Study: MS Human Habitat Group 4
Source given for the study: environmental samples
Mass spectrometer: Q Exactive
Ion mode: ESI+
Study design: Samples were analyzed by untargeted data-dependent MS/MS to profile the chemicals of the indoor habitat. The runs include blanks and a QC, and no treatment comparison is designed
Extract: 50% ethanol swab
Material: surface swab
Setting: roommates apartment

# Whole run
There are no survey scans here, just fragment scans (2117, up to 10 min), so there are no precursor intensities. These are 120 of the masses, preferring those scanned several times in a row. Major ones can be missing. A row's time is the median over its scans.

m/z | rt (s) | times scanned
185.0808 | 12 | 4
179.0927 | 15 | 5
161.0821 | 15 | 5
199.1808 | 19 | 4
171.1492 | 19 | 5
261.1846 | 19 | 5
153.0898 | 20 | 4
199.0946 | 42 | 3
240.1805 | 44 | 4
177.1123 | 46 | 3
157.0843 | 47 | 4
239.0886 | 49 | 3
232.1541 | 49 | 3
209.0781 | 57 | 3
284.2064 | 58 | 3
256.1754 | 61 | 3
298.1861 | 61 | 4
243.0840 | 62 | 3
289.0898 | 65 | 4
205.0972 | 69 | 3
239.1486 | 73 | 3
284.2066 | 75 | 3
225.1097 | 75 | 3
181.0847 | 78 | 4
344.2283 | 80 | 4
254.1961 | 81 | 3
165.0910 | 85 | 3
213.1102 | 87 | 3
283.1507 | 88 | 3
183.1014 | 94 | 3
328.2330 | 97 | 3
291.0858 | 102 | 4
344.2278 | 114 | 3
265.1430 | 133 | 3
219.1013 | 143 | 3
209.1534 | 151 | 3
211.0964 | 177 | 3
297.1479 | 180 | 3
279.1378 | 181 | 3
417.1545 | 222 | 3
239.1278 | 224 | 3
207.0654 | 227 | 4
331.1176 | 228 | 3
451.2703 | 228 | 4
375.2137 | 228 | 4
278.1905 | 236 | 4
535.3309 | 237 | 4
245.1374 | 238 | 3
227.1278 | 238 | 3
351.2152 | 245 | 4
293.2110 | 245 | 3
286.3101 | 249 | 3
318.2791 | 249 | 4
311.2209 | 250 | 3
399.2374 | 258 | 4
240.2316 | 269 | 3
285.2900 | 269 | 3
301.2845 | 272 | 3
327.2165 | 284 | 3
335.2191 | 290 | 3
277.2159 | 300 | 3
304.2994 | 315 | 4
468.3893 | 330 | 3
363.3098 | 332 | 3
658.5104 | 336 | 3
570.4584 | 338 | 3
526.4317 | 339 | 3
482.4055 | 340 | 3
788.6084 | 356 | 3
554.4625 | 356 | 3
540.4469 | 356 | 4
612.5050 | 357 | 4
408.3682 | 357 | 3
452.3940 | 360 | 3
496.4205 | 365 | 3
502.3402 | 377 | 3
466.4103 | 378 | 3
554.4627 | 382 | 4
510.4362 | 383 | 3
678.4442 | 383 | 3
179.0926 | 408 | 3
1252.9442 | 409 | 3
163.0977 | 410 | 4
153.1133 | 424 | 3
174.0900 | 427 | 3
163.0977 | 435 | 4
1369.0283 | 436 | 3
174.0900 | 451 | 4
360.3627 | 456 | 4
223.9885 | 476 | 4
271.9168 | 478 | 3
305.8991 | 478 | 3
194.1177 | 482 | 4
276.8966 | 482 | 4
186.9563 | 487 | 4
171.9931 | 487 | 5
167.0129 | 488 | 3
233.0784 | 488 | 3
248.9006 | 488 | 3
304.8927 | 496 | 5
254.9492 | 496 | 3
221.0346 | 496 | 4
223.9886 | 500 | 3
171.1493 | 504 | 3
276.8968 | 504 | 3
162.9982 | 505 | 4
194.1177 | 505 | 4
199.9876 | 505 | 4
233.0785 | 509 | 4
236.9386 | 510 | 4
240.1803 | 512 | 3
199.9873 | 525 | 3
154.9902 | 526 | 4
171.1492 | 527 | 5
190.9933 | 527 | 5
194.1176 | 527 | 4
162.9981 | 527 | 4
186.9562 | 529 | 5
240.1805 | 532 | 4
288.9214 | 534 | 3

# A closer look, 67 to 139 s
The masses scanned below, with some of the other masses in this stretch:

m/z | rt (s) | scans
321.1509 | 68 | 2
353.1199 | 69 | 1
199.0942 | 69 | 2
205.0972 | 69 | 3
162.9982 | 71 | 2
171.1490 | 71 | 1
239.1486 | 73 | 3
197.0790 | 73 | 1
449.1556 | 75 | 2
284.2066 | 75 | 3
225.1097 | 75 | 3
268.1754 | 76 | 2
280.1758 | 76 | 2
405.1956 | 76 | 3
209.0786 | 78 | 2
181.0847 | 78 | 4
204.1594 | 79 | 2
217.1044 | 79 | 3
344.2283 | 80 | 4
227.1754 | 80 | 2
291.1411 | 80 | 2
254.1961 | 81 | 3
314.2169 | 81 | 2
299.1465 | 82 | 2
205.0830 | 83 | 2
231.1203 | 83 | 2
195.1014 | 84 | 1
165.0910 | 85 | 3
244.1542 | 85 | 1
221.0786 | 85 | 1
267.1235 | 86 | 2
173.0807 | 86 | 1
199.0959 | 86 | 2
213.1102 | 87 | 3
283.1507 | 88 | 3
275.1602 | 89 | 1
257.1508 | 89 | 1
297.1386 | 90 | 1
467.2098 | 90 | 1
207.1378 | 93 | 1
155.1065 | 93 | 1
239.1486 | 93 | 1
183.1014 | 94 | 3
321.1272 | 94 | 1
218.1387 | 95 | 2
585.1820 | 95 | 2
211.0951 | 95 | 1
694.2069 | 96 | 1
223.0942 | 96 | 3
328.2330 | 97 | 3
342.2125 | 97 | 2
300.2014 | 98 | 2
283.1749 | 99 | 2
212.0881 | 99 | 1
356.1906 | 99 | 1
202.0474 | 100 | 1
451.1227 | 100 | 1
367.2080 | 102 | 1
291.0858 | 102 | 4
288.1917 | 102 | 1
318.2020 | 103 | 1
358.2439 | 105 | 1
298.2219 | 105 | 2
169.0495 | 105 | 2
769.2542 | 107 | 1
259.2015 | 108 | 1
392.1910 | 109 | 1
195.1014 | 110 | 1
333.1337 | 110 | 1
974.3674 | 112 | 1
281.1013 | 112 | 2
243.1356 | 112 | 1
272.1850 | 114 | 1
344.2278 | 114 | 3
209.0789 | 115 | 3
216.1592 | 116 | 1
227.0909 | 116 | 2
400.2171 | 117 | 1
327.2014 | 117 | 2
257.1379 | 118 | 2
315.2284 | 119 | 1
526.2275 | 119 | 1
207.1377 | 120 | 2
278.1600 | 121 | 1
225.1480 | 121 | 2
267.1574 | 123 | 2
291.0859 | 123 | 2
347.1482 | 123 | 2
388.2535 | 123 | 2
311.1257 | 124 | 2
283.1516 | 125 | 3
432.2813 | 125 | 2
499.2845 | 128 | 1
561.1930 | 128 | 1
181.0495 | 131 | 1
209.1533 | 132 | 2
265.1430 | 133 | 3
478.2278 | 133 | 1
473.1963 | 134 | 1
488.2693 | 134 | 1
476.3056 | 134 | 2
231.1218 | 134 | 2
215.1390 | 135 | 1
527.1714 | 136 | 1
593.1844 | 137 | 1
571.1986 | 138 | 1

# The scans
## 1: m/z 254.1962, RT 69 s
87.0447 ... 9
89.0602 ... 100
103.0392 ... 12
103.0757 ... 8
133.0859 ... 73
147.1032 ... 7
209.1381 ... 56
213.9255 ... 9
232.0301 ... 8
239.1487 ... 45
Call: Tentative composition C11H28NO5+. Estimated probability 0.62.
Annotated peaks: 87.0447 C4H7O2+ | 89.0602 C4H9O2+ | 103.0392 C4H7O3+ | 103.0757 C5H11O2+ | 209.1381 C9H21O5+ loss of C2H7N

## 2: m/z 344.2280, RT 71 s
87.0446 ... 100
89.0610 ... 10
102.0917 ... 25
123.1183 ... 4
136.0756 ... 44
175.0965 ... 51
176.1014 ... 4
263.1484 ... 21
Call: Tentative composition C14H34NO8+. A better scan would help confirm this. Estimated probability 0.83.
Annotated peaks: 87.0446 C4H7O2+ | 175.0965 C8H15O4+ | 263.1484 C12H23O6+

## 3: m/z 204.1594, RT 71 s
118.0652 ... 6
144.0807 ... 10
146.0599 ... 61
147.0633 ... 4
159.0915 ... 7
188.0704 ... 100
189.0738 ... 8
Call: Unknown.

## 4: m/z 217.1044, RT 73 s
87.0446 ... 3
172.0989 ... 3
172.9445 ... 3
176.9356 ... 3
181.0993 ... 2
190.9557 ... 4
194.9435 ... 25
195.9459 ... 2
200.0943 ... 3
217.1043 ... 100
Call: Likely inorganic or metal-containing ion. A better scan would help confirm this. Estimated probability 0.78.

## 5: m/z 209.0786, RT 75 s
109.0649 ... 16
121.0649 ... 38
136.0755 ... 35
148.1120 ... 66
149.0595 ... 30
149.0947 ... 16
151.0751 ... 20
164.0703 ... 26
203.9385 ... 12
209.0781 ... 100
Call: Low-mass fragments fit 109.0649 C7H9O+.

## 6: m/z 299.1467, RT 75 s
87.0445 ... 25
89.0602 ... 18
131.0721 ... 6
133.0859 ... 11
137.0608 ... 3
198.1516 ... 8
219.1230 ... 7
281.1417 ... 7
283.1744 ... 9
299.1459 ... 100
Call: Low-mass fragments fit 89.0602 C4H9O2+, 87.0445 C4H7O2+.

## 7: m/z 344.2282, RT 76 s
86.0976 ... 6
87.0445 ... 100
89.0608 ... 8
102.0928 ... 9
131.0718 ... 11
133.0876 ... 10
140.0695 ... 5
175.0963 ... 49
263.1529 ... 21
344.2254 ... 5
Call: Likely heptaethylene glycol, OCCOCCOCCOCCOCCOCCOCCO or a close isomer (C14H30O8, [M+NH4]+). A better scan would help confirm this. Estimated probability 0.70.
Annotated peaks: 87.0445 C4H7O2+ | 175.0963 C8H15O4+ | 344.2254 C14H34NO8+ (precursor)
Possible structures for C14H30O8 [M+NH4]+ (probability): heptaethylene glycol, OCCOCCOCCOCCOCCOCCOCCO (0.24) | something else (0.76)

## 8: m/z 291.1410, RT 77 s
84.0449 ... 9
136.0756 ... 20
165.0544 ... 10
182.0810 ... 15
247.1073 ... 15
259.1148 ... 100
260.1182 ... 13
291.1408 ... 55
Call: Neutral losses: CH4O to 259.1148. Low-mass fragments fit 136.0756 C8H10NO+, 84.0449 C4H6NO+. Tentative formulas, best first: C17H23O2S+ 0.11.

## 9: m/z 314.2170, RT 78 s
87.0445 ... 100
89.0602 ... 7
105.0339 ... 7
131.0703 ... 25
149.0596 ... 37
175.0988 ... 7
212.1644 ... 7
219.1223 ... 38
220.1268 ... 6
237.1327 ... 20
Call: Tentative composition C13H32NO7+. This ion alone may not settle the call. Estimated probability 0.84.
Annotated peaks: 87.0445 C4H7O2+ | 89.0602 C4H9O2+ | 105.0339 C7H5O+ | 131.0703 C6H11O3+ | 149.0596 C9H9O2+ | 212.1644 C12H22NO2+ | 219.1223 C10H19O5+ | 237.1327 C10H21O6+

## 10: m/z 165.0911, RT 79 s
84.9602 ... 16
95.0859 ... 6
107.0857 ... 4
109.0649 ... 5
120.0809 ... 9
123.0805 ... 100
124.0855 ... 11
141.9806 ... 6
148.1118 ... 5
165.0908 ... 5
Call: Ion C10H13O2+, likely [M+H]+ of C10H12O2; structure open. Estimated probability 0.83.
Annotated peaks: 95.0859 C7H11+ loss of C3H2O2 | 107.0857 C8H11+ loss of C2H2O2 | 109.0649 C7H9O+ loss of C3H4O | 123.0805 C8H11O+ loss of C2H2O | 165.0908 C10H13O2+ (precursor)

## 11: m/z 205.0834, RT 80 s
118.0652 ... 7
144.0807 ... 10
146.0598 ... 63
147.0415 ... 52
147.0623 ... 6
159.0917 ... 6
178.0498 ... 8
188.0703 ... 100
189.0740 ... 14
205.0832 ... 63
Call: Tentative composition C10H14NaO3+. Much of the strong signal is not assigned to this ion.

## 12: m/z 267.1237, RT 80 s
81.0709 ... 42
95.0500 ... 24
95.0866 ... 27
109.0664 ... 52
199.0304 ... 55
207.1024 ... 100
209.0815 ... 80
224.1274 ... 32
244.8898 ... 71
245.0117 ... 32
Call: Neutral losses: C2H4O2 to 207.1024.

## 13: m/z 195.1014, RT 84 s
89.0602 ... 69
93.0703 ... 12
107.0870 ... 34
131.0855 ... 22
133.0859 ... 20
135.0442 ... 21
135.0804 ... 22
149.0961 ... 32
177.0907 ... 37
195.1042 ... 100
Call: Neutral losses: H2O to 177.0907, CH2O2 to 149.0961, C2H4O2 to 135.0804, CH2O2 + H2O to 131.0855. Low-mass fragments fit 149.0961 C10H13O+, 135.0804 C9H11O+, 131.0855 C10H11+, 93.0703 C7H9+, 89.0602 C4H9O2+.

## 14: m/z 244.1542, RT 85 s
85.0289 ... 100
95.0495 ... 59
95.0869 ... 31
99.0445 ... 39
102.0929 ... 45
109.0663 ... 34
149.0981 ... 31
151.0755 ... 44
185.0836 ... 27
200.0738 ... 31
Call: Tentative composition C12H22NO4+. A better scan would help confirm this.

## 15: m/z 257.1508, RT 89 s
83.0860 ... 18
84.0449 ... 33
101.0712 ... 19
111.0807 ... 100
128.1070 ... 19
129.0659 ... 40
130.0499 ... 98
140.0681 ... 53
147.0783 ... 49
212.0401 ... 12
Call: Tentative composition C12H21N2O4+. Estimated probability 0.81.
Annotated peaks: 83.0860 C6H11+ loss of C6H10N2O4 | 84.0449 C4H6NO+ loss of C8H15NO3 | 101.0712 C4H9N2O+ loss of C8H12O3 | 111.0807 C7H11O+ loss of C5H10N2O3 | 128.1070 C7H14NO+ loss of C5H7NO3 | 129.0659 C5H9N2O2+ loss of C7H12O2 | 130.0499 C5H8NO3+ loss of C7H13NO

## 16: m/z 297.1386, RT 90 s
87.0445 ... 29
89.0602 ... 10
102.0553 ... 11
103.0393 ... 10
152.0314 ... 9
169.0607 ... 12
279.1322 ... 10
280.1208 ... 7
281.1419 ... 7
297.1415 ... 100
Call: Low-mass fragments fit 103.0393 C4H7O3+, 102.0553 C4H8NO2+, 89.0602 C4H9O2+, 87.0445 C4H7O2+.

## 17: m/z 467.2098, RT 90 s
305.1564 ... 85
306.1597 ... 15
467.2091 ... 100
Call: Ion C18H36NaO12+, likely [M+Na]+ of C18H36O12; structure open. Estimated probability 0.77.
Annotated peaks: 305.1564 C12H26NaO7+ loss of C6H10O5 | 467.2091 C18H36NaO12+ (precursor)
Possible structures for C18H36O12 [M+Na]+ (probability): OCCOCCOCCOCCOCCOCCOC1OC(CO)C(O)C(O)C1O (in silico) (0.16) | something else (0.84)

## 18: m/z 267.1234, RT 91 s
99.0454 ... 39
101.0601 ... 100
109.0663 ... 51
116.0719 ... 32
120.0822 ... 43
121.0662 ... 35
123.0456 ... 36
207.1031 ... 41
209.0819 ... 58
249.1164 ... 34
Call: Neutral losses: C2H4O2 to 207.1031, C6H10O4 to 121.0662. Low-mass fragments fit 101.0601 C5H9O2+.

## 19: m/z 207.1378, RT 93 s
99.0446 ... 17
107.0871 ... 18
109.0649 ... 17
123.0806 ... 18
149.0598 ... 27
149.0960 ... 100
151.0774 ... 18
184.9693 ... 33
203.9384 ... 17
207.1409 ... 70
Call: Low-mass fragments fit 123.0806 C8H11O+, 109.0649 C7H9O+, 99.0446 C5H7O2+.

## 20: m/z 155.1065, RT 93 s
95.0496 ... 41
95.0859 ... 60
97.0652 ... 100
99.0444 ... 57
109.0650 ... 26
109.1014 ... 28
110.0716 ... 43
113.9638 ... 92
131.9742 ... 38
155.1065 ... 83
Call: Ion C9H15O2+, likely [M+H]+ of C9H14O2; structure open. Estimated probability 0.83.
Annotated peaks: 95.0496 C6H7O+ loss of C3H8O | 95.0859 C7H11+ loss of C2H4O2 | 97.0652 C6H9O+ loss of C3H6O | 99.0444 C5H7O2+ loss of C4H8 | 109.0650 C7H9O+ loss of C2H6O | 109.1014 C8H13+ loss of CH2O2 | 155.1065 C9H15O2+ (precursor)

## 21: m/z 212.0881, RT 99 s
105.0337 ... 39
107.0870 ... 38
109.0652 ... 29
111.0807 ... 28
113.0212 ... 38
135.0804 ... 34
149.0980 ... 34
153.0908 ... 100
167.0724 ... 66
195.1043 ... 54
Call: Low-mass fragments fit 135.0804 C9H11O+, 111.0807 C7H11O+.

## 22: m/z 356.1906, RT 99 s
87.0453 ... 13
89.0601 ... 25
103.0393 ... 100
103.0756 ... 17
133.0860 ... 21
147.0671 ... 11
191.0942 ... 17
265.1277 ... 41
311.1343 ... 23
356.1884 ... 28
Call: Tentatively CCOC(=O)COCCOCCOCCOCCOCC(=O)O (C14H26O9, [M+NH4]+). Estimated probability 0.67. Likely class: Carboxylic acids and derivatives.
Annotated peaks: 89.0601 C4H9O2+ | 103.0393 C4H7O3+ | 103.0756 C5H11O2+ | 191.0942 C11H13NO2+• | 265.1277 C11H21O7+ loss of C3H9NO2 | 311.1343 C12H23O9+ loss of C2H7N | 356.1884 C14H30NO9+ (precursor)
Possible structures for C14H26O9 [M+NH4]+ (probability): CCOC(=O)COCCOCCOCCOCCOCC(=O)O (0.67) | something else (0.33)

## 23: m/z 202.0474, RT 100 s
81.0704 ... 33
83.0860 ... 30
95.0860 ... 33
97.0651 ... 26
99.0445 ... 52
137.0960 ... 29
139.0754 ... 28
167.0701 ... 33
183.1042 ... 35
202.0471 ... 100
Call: Composition C9H9NNaO3+; not identified further. This ion alone may not settle the call. Much of the strong signal is not assigned to this ion.

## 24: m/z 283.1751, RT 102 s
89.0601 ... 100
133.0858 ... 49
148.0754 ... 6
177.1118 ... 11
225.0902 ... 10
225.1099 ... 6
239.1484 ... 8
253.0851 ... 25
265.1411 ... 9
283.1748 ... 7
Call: [M+H]+ of C12H26O7, probably Hexaethylene glycol, OCCOCCOCCOCCOCCOCCO. Estimated probability 0.83. Likely class: Organooxygen compounds.
Annotated peaks: 89.0601 C4H9O2+ loss of C8H18O5 | 177.1118 C8H17O4+ loss of C4H10O3 | 239.1484 C10H23O6+ loss of C2H4O | 283.1748 C12H27O7+ (precursor)
Possible structures for C12H26O7 [M+H]+ (probability): Hexaethylene glycol, OCCOCCOCCOCCOCCOCCO (0.83) | something else (0.17)

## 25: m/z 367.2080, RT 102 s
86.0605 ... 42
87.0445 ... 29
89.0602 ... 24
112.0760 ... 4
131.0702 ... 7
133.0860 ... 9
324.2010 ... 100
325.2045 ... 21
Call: Low-mass fragments fit 131.0702 C6H11O3+, 89.0602 C4H9O2+, 87.0445 C4H7O2+, 86.0605 C4H8NO+.

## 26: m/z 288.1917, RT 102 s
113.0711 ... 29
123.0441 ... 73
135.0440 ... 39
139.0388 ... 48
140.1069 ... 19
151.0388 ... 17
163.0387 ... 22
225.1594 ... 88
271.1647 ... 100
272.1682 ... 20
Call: Ion C13H26N3O4+, likely [M+H]+ of C13H25N3O4; structure open. Estimated probability 0.86. Likely class: Carboxylic acids and derivatives.
Annotated peaks: 113.0711 C5H9N2O+ loss of C8H17NO3 | 123.0441 C7H7O2+ | 135.0440 C8H7O2+ | 139.0388 C7H7O3+ | 140.1069 C8H14NO+ loss of C5H12N2O3 | 151.0388 C8H7O3+ | 225.1594 C12H21N2O2+ loss of CH5NO2 | 271.1647 C13H23N2O4+ loss of NH3
Possible structures for C13H25N3O4 [M+H]+ (probability): Citrulline-C7:0, CCCCCCC(=O)NC(CCCNC(N)=O)C(=O)O (in silico) (0.10) | something else (0.90)

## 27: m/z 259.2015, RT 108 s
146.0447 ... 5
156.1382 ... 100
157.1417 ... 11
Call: Tentative composition C13H27N2O3+. Estimated probability 0.54.
Annotated peaks: 156.1382 C9H18NO+ loss of C4H9NO2
Possible structures for C13H26N2O3 [M+H]+ (probability): 2-[3-(hexanoylamino)propyl-dimethylazaniumyl]acetate, CCCCCC(=O)NCCC[N+](C)(C)CC(=O)[O-] (0.44) | something else (0.56)

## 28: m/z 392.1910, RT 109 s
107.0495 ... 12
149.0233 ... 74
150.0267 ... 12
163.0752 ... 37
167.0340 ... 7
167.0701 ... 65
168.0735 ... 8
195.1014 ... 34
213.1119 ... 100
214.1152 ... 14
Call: Tentatively Dihydrosyringin, COc1cc(CCCO)cc(OC)c1OC1OC(CO)C(O)C(O)C1O or a related isomer (C17H26O9, [M+NH4]+). Estimated probability 0.62. Likely class: Organooxygen compounds.
Annotated peaks: 107.0495 C7H7O+ | 149.0233 C8H5O3+ | 163.0752 C10H11O2+ | 167.0340 C8H7O4+ | 167.0701 C9H11O3+ | 195.1014 C11H15O3+ loss of C6H15NO6 | 213.1119 C11H17O4+ loss of C6H13NO5

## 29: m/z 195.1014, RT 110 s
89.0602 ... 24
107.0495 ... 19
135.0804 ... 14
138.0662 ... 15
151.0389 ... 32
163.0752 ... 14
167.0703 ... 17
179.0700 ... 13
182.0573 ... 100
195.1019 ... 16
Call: Composition C11H15O3+; not identified further. Estimated probability 1.00.
Annotated peaks: 107.0495 C7H7O+ loss of C4H8O2 | 135.0804 C9H11O+ loss of C2H4O2 | 151.0389 C8H7O3+ loss of C3H8 | 163.0752 C10H11O2+ loss of CH4O | 167.0703 C9H11O3+ loss of C2H4 | 179.0700 C10H11O3+ loss of CH4 | 195.1019 C11H15O3+ (precursor)

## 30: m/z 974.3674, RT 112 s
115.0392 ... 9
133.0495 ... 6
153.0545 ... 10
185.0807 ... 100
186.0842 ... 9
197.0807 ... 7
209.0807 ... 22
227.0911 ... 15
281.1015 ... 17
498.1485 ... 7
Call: Tentative composition C40H64NO26+. Estimated probability 0.67.
Annotated peaks: 115.0392 C5H7O3+ | 133.0495 C5H9O4+ | 153.0545 C8H9O3+ | 185.0807 C9H13O4+ | 197.0807 C10H13O4+ | 209.0807 C11H13O4+ | 227.0911 C11H15O5+ | 281.1015 C14H17O6+ | 498.1485 C36H20NO2+

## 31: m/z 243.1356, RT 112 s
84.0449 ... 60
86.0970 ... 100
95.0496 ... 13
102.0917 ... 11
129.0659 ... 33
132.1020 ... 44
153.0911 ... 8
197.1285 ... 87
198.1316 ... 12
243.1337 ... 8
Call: Low-mass fragments fit 132.1020 C6H14NO2+, 129.0659 C5H9N2O2+, 102.0917 C5H12NO+, 95.0496 C6H7O+, 86.0970 C5H12N+, 84.0449 C4H6NO+.

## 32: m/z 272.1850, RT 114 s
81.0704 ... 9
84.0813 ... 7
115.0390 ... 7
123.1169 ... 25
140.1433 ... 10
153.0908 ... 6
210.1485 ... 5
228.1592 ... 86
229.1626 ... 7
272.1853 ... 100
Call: Tentative composition C14H26NO4+. Estimated probability 0.87.
Annotated peaks: 81.0704 C6H9+ loss of C8H17NO4 | 84.0813 C5H10N+ loss of C9H16O4 | 115.0390 C5H7O3+ loss of C9H19NO | 123.1169 C9H15+ loss of C5H11NO4 | 140.1433 C9H18N+ loss of C5H8O4 | 153.0908 C9H13O2+ loss of C5H13NO2 | 210.1485 C12H20NO2+ loss of C2H6O2 | 228.1592 C12H22NO3+ loss of C2H4O | 272.1853 C14H26NO4+ (precursor)

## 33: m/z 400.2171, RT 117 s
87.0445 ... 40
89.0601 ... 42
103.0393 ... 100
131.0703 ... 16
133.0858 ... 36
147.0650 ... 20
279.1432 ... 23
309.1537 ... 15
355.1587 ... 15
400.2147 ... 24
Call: Tentative composition C16H34NO10+. Estimated probability 0.68.
Annotated peaks: 87.0445 C4H7O2+ | 89.0601 C4H9O2+ | 103.0393 C4H7O3+ | 131.0703 C6H11O3+ | 147.0650 C6H11O4+ | 279.1432 C12H23O7+ loss of C4H11NO3 | 309.1537 C13H25O8+ loss of C3H9NO2 | 355.1587 C14H27O10+ loss of C2H7N | 400.2147 C16H34NO10+ (precursor)

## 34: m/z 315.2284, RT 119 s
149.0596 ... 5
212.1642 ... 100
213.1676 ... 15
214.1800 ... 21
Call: Tentative formulas, best first: C16H31N2O4+ 0.51. Top candidate: [M+H]+ of C16H30N2O4. If C16H31N2O4+: assigned product ions: 214.1800 C12H24NO2+, 212.1642 C12H22NO2+, 149.0596 C9H9O2+.

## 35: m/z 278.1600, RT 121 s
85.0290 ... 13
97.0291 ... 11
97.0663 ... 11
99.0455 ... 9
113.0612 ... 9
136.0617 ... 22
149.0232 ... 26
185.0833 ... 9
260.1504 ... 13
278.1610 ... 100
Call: Tentative composition C12H24NO6+. This ion alone may not settle the call.

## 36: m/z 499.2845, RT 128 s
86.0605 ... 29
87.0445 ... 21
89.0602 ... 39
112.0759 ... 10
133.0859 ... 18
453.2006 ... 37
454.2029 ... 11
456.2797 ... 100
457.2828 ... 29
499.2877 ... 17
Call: Neutral losses: HNCO to 456.2797. Low-mass fragments fit 112.0759 C6H10NO+, 89.0602 C4H9O2+, 87.0445 C4H7O2+, 86.0605 C4H8NO+.

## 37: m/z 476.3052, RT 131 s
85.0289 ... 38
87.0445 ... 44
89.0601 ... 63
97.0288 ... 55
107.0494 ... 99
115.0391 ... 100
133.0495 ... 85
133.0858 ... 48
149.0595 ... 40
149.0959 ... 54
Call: Tentatively decaethylene glycol, OCCOCCOCCOCCOCCOCCOCCOCCOCCOCCO (C20H42O11, [M+NH4]+). Estimated probability 0.53. Likely class: Organooxygen compounds.
Annotated peaks: 85.0289 C4H5O2+ | 87.0445 C4H7O2+ | 89.0601 C4H9O2+ | 97.0288 C5H5O2+ | 107.0494 C7H7O+ | 115.0391 C5H7O3+ | 133.0495 C5H9O4+ | 149.0595 C9H9O2+ | 149.0959 C10H13O+
Possible structures for C20H42O11 [M+NH4]+ (probability): decaethylene glycol, OCCOCCOCCOCCOCCOCCOCCOCCOCCOCCO (0.53) | something else (0.47)

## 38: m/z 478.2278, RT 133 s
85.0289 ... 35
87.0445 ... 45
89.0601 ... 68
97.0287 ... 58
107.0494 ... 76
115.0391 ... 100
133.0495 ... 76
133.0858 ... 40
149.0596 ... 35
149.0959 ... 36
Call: Tentatively CC(CCc1ccc(O)cc1)OC1OC(COC2OCC(O)(CO)C2O)C(O)C(O)C1O or a related isomer (C21H32O11, [M+NH4]+). Estimated probability 0.62. Likely class: Fatty Acyls.
Annotated peaks: 85.0289 C4H5O2+ | 87.0445 C4H7O2+ | 89.0601 C4H9O2+ | 97.0287 C5H5O2+ | 107.0494 C7H7O+ | 115.0391 C5H7O3+ | 133.0495 C5H9O4+ | 149.0596 C9H9O2+ | 149.0959 C10H13O+

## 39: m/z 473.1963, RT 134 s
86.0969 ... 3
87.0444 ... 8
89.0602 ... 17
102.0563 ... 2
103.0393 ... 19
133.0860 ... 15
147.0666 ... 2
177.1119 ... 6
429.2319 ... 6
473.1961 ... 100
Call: Low-mass fragments fit 147.0666 C7H7N4+, 103.0393 C4H7O3+, 89.0602 C4H9O2+, 87.0444 C4H7O2+, 86.0969 C5H12N+.

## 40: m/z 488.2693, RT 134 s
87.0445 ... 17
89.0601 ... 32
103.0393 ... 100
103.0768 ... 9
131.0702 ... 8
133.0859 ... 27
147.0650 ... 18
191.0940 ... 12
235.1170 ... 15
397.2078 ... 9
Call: Ion C20H42NO12+, likely [M+NH4]+ of C20H38O12; structure open. Estimated probability 0.88. Likely class: Carboxylic acids and derivatives.
Annotated peaks: 87.0445 C4H7O2+ | 89.0601 C4H9O2+ | 103.0393 C4H7O3+ | 131.0702 C6H11O3+ | 147.0650 C6H11O4+ | 191.0940 C11H13NO2+• | 235.1170 C10H19O6+ | 397.2078 C17H33O10+ loss of C3H9NO2
Possible structures for C20H38O12 [M+NH4]+ (probability): CCOC(=O)COCCOCCOCCOCCOCCOCCOCCOCC(=O)O (in silico) (0.15) | COC(=O)CCOCCOCCOCCOCCOCCOCCOCCOCC(=O)O (0.13) | COC(=O)COCCOCCOCCOCCOCCOCCOCCOCC(=O)OC (0.04) | CC(=O)OCCOCCOCCOCCOCCOCCOCCOCCOCC(=O)O (0.03) | something else (0.65)

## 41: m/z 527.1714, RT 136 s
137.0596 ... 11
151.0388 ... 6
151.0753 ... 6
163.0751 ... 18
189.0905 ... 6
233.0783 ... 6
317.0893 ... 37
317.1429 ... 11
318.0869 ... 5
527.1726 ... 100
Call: Ion C22H32NaO13+, likely [M+Na]+ of C22H32O13; structure open. Estimated probability 0.96.
Annotated peaks: 137.0596 C8H9O2+ | 151.0388 C8H7O3+ | 151.0753 C9H11O2+ | 163.0751 C10H11O2+ | 189.0905 C12H13O2+ | 233.0783 C11H14NaO4+ | 527.1726 C22H32NaO13+ (precursor)
Possible structures for C22H32O13 [M+Na]+ (probability): COc1cc(C=CCO)cc(OC)c1OC1OC(COC2OCC(O)(CO)C2O)C(O)C(O)C1O (0.17) | something else (0.83)

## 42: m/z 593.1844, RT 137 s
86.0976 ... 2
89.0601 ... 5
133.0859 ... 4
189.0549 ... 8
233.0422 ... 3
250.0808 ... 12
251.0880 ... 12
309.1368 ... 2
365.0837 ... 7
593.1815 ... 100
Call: Low-mass fragments fit 89.0601 C4H9O2+.

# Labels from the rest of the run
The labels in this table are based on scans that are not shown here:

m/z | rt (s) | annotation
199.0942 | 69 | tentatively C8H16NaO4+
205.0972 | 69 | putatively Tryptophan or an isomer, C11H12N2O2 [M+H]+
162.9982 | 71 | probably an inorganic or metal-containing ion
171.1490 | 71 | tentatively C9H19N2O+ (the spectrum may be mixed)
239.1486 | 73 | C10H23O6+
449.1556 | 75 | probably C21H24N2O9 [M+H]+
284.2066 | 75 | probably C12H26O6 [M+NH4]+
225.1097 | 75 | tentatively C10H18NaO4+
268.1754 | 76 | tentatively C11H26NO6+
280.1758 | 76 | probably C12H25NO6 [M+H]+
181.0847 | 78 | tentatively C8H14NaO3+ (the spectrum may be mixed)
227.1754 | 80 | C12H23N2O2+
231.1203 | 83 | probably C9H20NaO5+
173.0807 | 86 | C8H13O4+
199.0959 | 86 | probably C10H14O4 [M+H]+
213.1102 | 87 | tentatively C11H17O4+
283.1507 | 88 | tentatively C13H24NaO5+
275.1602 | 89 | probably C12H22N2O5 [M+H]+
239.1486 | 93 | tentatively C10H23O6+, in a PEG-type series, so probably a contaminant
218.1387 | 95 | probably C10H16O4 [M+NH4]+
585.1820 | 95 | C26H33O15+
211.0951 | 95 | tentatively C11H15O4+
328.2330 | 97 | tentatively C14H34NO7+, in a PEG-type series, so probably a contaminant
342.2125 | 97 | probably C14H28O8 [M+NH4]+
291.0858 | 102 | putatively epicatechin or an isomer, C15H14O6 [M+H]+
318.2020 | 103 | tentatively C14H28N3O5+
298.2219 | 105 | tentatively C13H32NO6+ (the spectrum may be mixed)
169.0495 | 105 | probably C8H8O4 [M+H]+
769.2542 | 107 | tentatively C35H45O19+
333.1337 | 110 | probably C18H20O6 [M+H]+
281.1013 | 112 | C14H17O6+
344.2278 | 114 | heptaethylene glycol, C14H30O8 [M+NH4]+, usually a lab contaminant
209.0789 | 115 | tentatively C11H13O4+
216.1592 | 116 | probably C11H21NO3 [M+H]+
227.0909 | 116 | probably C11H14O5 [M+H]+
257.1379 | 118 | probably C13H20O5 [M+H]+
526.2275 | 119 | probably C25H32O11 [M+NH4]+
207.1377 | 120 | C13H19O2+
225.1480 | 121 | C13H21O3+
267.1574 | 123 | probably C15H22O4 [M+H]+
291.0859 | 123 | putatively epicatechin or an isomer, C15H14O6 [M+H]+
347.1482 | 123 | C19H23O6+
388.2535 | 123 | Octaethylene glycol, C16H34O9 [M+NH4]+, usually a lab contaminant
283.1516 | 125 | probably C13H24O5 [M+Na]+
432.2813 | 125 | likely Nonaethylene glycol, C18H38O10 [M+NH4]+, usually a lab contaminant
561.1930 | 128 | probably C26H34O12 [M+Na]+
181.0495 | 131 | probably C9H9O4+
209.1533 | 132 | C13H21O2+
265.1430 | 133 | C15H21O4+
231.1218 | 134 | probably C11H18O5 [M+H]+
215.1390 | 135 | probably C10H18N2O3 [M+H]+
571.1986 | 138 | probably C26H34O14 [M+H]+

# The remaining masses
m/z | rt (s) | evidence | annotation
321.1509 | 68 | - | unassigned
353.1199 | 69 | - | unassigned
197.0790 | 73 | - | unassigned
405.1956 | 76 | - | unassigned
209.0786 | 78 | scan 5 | unassigned
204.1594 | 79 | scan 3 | unassigned
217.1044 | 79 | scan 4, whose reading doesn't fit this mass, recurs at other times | unassigned (perhaps background, or a peak's tail)
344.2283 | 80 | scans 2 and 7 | likely heptaethylene glycol or an isomer, C14H30O8 [M+NH4]+, usually a lab contaminant
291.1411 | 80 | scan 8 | unassigned
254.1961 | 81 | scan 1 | tentatively C11H28NO5+
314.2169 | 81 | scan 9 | tentatively C13H32NO7+
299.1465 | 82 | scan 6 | unassigned
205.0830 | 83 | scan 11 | tentatively C10H14NaO3+ (the spectrum may be mixed)
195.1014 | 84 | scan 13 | unassigned
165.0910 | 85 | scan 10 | probably C10H12O2 [M+H]+
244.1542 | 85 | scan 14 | tentatively C12H22NO4+
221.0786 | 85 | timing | probably [M+Na]+ of the molecule that gives 199.0959 (C10H14O4)
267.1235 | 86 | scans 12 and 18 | unassigned
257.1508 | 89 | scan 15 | tentatively C12H21N2O4+
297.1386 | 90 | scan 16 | unassigned
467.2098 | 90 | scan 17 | probably C18H36O12 [M+Na]+
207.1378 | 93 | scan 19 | unassigned
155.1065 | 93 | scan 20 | probably C9H14O2 [M+H]+
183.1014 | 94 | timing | probably [M+H-H2O]+ of the molecule that gives 218.1387 (C10H16O4)
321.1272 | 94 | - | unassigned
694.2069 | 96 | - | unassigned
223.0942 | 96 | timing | probably [M+Na]+ of the molecule that gives 218.1387 (C10H16O4)
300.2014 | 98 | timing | probably [M+NH4]+ of the molecule that gives 283.1749 (likely Hexaethylene glycol), usually a lab contaminant
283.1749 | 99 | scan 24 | likely Hexaethylene glycol, C12H26O7 [M+H]+, usually a lab contaminant
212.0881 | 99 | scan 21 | unassigned
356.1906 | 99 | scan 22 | tentatively CCOC(=O)COCCOCCOCCOCCOCC(=O)O, C14H26O9 [M+NH4]+, usually a lab contaminant
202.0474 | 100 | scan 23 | probably C9H9NNaO3+ (the spectrum may be mixed)
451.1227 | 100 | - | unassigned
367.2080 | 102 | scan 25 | unassigned
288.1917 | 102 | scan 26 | probably C13H25N3O4 [M+H]+
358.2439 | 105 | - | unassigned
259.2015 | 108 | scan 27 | tentatively C13H27N2O3+
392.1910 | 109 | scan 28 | tentatively Dihydrosyringin or an isomer, C17H26O9 [M+NH4]+
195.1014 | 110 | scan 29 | C11H15O3+
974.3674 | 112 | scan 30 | tentatively C40H64NO26+
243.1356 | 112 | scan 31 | unassigned
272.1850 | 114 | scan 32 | tentatively C14H26NO4+
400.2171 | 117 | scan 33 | tentatively C16H34NO10+
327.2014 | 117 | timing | probably [M+H]+ of the molecule that gives 344.2278 (heptaethylene glycol), usually a lab contaminant
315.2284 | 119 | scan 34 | unassigned
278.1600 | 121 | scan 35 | tentatively C12H24NO6+
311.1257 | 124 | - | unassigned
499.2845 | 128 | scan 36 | unassigned
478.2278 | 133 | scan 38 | tentatively CC(CCc1ccc(O)cc1)OC1OC(COC2OCC(O)(CO)C2O)C(O)C(O)C1O or an isomer, C21H32O11 [M+NH4]+
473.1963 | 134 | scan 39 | unassigned
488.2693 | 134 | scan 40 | probably C20H38O12 [M+NH4]+
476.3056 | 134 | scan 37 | tentatively decaethylene glycol, C20H42O11 [M+NH4]+, usually a lab contaminant
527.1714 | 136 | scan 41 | probably C22H32O13 [M+Na]+
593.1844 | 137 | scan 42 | unassigned

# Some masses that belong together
- At 86 s, 2 masses probably come from one molecule, C10H14O4: 199.0959 [M+H]+ and 221.0786 [M+Na]+.
- At 95 s, 3 masses probably come from one molecule, C10H16O4: 218.1387 [M+NH4]+, 223.0942 [M+Na]+ and 183.1014 [M+H-H2O]+.
- At 99 s, 2 masses probably come from one molecule, likely Hexaethylene glycol (C12H26O7), usually a lab contaminant: 283.1749 [M+H]+ and 300.2014 [M+NH4]+.
- At 114 s, 2 masses probably come from one molecule, heptaethylene glycol (C14H30O8), usually a lab contaminant: 344.2278 [M+NH4]+ and 327.2014 [M+H]+.